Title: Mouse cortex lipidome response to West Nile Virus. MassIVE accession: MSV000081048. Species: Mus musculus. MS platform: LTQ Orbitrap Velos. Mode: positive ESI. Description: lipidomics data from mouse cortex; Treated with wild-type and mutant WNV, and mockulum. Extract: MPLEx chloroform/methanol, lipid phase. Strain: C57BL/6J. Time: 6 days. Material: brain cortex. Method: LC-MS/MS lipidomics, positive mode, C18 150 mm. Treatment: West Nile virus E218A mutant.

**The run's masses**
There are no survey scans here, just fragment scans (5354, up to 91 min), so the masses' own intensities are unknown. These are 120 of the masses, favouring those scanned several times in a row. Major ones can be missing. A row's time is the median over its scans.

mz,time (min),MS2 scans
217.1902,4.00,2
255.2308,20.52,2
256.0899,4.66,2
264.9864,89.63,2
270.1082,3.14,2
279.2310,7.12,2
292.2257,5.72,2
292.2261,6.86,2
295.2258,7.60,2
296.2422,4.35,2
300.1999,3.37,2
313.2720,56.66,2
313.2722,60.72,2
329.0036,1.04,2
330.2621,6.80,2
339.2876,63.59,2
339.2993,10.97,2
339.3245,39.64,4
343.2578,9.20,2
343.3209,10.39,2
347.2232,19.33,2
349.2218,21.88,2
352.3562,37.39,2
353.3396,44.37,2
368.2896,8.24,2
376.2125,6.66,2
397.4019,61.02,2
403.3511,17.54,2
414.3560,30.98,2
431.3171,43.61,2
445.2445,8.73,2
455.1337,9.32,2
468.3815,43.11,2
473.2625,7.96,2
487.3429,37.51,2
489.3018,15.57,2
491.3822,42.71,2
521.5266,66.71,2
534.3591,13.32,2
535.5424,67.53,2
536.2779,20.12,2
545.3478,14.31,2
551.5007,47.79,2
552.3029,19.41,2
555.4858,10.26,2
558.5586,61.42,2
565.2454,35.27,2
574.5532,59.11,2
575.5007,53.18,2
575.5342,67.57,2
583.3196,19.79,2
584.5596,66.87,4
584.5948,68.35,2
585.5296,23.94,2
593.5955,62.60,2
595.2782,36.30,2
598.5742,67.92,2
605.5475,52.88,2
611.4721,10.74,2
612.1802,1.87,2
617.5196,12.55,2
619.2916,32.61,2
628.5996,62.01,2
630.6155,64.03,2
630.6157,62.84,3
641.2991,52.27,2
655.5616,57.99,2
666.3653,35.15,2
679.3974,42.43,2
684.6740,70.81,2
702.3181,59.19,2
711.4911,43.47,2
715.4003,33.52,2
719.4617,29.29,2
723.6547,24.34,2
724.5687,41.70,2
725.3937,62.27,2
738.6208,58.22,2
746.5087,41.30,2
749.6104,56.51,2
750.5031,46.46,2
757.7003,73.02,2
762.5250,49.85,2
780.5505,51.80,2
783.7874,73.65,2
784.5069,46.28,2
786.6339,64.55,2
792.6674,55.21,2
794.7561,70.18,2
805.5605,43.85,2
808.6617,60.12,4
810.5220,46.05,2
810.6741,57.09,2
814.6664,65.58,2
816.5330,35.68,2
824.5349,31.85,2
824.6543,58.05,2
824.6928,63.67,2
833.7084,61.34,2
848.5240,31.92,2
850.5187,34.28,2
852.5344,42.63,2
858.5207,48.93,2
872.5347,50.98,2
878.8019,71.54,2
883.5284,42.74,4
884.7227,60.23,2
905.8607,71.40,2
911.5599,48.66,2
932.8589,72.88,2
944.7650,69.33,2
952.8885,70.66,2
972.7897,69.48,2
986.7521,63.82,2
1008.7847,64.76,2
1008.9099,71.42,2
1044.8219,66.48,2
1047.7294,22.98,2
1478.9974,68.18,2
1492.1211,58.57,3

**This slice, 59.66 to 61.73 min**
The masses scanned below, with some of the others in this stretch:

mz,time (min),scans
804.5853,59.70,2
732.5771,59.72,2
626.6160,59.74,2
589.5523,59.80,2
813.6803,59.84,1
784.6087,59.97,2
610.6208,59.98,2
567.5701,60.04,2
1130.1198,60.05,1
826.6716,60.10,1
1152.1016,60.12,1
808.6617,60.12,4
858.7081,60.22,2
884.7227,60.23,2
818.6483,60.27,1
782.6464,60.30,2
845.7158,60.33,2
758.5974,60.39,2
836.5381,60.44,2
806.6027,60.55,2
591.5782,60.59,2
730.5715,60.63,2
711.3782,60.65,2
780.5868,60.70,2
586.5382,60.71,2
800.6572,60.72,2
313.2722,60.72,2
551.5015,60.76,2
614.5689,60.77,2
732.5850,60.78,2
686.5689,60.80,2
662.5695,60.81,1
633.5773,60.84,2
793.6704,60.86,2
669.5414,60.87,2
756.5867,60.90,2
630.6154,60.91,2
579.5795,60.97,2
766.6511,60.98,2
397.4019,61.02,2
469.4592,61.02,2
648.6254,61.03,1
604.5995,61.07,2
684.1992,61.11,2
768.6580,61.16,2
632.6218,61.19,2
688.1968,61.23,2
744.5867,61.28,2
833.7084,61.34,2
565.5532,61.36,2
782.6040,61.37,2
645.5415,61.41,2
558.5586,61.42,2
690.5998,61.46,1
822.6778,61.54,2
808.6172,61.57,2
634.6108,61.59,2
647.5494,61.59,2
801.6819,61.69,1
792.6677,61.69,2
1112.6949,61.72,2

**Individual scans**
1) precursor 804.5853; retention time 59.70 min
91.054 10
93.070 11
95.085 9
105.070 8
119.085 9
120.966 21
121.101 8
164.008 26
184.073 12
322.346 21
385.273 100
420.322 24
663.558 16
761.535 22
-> Ion formula C47H83NO7P+; adduct and structure open.
Assigned peaks: 761.535 C44H76NO7P+•; 663.558 C44H73NO3+•; 420.322 C22H47NO4P+; 385.273 C25H37O3+; 322.346 C22H44N+; 184.073 C5H15NO4P+; 121.101 C9H13+; 119.085 C9H11+; 105.070 C8H9+; 95.085 C7H11+; 93.070 C7H9+; 91.054 C7H7+

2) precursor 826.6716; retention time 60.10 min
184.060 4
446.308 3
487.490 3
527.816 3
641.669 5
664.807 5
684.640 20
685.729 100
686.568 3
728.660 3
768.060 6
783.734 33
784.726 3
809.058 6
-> Ion formula probably C48H92NO9+. Another ion of the same compound would help confirm this. Much of the strong signal is not assigned to this ion.

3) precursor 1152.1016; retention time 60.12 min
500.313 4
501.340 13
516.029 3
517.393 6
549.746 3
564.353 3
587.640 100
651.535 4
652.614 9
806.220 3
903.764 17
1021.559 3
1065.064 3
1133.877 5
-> Ion formula probably C72H144N4NaO4+. Another ion of the same compound would help confirm this. Much of the strong signal is not assigned to this ion.

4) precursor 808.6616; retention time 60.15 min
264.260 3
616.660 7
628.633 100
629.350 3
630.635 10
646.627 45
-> Ion formula C48H90NO8+; adduct and structure open. A better scan would help confirm this.

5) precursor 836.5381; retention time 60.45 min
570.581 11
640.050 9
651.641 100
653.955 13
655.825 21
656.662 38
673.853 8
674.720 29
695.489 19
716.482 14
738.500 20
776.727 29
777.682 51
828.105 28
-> Ion formula C46H79NO10P+; adduct and structure open. A better scan would help confirm this. Much of the strong signal is not assigned to this ion.

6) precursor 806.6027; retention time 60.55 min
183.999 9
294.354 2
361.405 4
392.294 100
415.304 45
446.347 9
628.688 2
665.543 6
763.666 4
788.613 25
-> Ion formula probably C47H85NO7P+. A better scan would help confirm this.
Assigned peaks: 392.294 C27H38NO+

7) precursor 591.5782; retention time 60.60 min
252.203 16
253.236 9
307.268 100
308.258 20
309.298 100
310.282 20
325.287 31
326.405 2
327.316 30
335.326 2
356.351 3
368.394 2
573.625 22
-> Ion formula C38H75N2O2+; adduct and structure open. A better scan would help confirm this. Much of the strong signal is not assigned to this ion.

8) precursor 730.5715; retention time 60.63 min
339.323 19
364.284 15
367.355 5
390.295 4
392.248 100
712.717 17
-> Ion formula probably C41H81NO7P+.
Assigned peaks: 367.355 C24H47O2+; 364.284 C22H38NO3+

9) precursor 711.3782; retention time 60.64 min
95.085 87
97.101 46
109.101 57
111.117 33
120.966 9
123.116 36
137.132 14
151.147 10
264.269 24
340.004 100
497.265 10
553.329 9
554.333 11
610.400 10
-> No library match. Formula: undetermined. Low-mass fragments fit 151.147 C11H19+, 137.132 C10H17+, 123.116 C9H15+, 111.117 C8H15+, 109.101 C8H13+, 97.101 C7H13+, 95.085 C7H11+.

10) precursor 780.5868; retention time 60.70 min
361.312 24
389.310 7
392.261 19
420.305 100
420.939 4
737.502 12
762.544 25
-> Ion formula probably C45H83NO7P+. A better scan would help confirm this.

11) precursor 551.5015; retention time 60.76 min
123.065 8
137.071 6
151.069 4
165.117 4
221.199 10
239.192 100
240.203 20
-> Ion formula C35H67O4+; adduct and structure open. A better scan would help confirm this.

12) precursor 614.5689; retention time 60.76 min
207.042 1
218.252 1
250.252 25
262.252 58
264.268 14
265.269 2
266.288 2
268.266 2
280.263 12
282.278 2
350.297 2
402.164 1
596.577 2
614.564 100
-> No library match. Ranked ion formulas (unconfirmed): C37H76NO5+, score 0.86. Under C37H76NO5+: peaks explained: 280.263 C18H34NO+, 264.268 C18H34N+, 262.252 C18H32N+, 250.252 C17H32N+.

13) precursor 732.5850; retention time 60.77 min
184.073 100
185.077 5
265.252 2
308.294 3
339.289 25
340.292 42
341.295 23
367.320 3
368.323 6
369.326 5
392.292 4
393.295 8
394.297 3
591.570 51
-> Ion formula probably C41H83NO7P+. Class: Glycerophospholipids.
Assigned peaks: 591.570 C39H75O3+; 392.292 C20H43NO4P+; 339.289 C21H39O3+; 184.073 C5H15NO4P+

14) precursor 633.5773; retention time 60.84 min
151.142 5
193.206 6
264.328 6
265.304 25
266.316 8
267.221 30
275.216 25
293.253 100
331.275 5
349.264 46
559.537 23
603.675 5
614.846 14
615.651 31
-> Ion formula probably C41H77O4+. A better scan would help confirm this.

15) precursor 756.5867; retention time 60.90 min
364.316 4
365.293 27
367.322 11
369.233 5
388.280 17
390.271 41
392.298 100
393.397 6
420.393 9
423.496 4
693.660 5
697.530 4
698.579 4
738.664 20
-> Ion formula probably C43H83NO7P+.

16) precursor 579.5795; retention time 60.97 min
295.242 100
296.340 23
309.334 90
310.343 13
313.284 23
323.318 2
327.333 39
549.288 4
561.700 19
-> Ion formula C37H75N2O2+; adduct and structure open. A better scan would help confirm this. Much of the strong signal is not assigned to this ion.

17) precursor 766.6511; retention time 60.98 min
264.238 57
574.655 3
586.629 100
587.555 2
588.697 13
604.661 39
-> Ion formula probably C46H88NO7+. A better scan would help confirm this.

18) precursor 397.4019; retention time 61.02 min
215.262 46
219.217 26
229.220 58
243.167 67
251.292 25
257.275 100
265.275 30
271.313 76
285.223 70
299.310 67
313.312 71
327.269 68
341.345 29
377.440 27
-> Ion formula probably C26H53O2+. Much of the strong signal is not assigned to this ion.

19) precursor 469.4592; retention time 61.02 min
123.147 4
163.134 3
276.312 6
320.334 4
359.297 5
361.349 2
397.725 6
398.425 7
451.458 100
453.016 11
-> Ion formula probably C30H61O3+. A better scan would help confirm this.

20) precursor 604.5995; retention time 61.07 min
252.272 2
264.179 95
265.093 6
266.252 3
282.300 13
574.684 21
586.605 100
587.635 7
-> Ion formula C40H78NO2+; adduct and structure open. A better scan would help confirm this. Much of the strong signal is not assigned to this ion.

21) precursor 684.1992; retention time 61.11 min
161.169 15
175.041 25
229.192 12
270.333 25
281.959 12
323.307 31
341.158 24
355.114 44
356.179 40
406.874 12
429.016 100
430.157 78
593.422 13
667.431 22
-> Reads as siloxane background ion. A better scan would help confirm this.

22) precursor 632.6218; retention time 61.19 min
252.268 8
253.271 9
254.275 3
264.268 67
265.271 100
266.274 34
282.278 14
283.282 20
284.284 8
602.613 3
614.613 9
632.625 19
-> Ion formula probably C42H80NO2+. The selected precursor is its M+2 isotope peak.

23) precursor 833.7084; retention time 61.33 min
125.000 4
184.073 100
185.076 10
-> C47H98N2O7P+; most likely C47H97N2O7P as [M+H]+. No structure assigned.
Assigned peaks: 184.073 C5H15NO4P+

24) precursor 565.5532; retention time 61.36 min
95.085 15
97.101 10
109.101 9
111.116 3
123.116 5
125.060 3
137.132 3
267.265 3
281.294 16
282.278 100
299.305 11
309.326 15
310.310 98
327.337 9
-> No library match. Formula: undetermined. Low-mass fragments fit 123.116 C9H15+, 109.101 C8H13+, 97.101 C7H13+, 95.085 C7H11+.

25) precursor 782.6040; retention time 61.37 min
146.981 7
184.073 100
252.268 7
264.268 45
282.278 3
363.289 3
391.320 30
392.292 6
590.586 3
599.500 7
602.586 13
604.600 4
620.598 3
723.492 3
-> Ion formula probably C45H85NO7P+.
Assigned peaks: 604.600 C40H78NO2+; 602.586 C40H76NO2+; 599.500 C39H67O4+; 392.292 C20H43NO4P+; 391.320 C25H43O3+; 264.268 C18H34N+; 252.268 C17H34N+; 184.073 C5H15NO4P+

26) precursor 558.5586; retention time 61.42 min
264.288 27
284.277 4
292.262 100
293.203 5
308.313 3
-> Probably Cer 38:1;O2, C38H75NO3, as [M+H-2H2O]+. A better scan would help confirm this.
Assigned peaks: 292.262 C19H34NO+

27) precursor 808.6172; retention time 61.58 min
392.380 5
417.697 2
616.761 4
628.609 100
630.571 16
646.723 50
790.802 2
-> Ion formula probably C47H87NO7P+. A better scan would help confirm this.

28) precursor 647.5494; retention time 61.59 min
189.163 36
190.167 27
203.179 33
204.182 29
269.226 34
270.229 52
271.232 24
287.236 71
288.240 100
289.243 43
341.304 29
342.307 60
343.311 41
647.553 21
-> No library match. Formula: undetermined.

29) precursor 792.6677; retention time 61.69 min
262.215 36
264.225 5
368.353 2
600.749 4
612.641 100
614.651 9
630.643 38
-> A weak lead: HexCer 42:2;O2, C48H91NO8, [M+H-H2O]+. A better scan would help confirm this.
Assigned peaks: 612.641 C43H82N+; 262.215 C17H28NO+

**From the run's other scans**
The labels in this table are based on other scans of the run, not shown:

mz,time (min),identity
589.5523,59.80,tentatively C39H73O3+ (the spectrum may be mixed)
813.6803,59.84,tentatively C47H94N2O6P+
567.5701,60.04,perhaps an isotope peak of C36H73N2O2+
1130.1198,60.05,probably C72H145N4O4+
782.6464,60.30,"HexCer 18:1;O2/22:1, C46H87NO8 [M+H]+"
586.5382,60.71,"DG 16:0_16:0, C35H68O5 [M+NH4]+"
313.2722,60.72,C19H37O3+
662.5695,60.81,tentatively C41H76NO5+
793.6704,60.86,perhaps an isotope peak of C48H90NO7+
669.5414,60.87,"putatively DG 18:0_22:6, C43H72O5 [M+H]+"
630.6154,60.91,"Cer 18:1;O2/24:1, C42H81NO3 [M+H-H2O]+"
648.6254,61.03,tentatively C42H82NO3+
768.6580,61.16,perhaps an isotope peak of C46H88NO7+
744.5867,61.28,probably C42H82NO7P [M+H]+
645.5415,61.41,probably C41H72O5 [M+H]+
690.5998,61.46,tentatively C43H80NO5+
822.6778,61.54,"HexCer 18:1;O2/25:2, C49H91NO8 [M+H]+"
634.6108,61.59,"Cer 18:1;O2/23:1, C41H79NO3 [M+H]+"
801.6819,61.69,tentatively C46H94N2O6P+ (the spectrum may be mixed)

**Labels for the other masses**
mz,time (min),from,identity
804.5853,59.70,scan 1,C47H83NO7P+
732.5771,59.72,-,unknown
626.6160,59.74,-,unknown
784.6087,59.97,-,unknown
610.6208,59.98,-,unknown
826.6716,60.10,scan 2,tentatively C48H92NO9+ (the spectrum may be mixed)
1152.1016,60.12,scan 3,tentatively C72H144N4NaO4+ (the spectrum may be mixed)
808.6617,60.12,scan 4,probably C48H90NO8+
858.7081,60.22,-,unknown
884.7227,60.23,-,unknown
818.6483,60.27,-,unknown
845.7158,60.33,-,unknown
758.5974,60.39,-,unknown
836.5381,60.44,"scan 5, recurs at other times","probably C46H79NO10P+ (the spectrum may be mixed) (perhaps background, or a peak's tail)"
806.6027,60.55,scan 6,tentatively C47H85NO7P+
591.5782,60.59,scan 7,probably C38H75N2O2+ (the spectrum may be mixed)
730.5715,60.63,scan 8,tentatively C41H81NO7P+
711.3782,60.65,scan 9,unknown
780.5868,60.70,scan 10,tentatively C45H83NO7P+
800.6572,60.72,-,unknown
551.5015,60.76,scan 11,probably C35H67O4+
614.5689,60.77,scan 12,unknown
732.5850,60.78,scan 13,tentatively C41H83NO7P+
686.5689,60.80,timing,probably [M+NH4]+ of the molecule that gives 669.5414 (putatively DG 18:0_22:6)
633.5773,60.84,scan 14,tentatively C41H77O4+
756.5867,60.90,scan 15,tentatively C43H83NO7P+
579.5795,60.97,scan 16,probably C37H75N2O2+ (the spectrum may be mixed)
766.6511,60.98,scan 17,tentatively C46H88NO7+
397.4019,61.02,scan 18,tentatively C26H53O2+ (the spectrum may be mixed)
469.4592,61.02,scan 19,tentatively C30H61O3+
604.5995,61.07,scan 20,probably C40H78NO2+ (the spectrum may be mixed)
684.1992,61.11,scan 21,probably a siloxane background ion
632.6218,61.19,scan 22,perhaps an isotope peak of C42H80NO2+
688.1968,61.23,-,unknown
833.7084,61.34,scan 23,probably C47H97N2O7P [M+H]+
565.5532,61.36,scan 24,unknown
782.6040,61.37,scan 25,tentatively C45H85NO7P+
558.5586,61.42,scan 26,"likely Cer 38:1;O2, C38H75NO3 [M+H-2H2O]+"
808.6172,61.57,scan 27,tentatively C47H87NO7P+
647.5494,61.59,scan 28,unknown
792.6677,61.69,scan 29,"tentatively HexCer 42:2;O2, C48H91NO8 [M+H-H2O]+"
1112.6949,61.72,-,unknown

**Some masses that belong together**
- At 60.87 min, 2 masses probably come from one molecule, putatively DG 18:0_22:6 (C43H72O5): 669.5414 [M+H]+ and 686.5689 [M+NH4]+.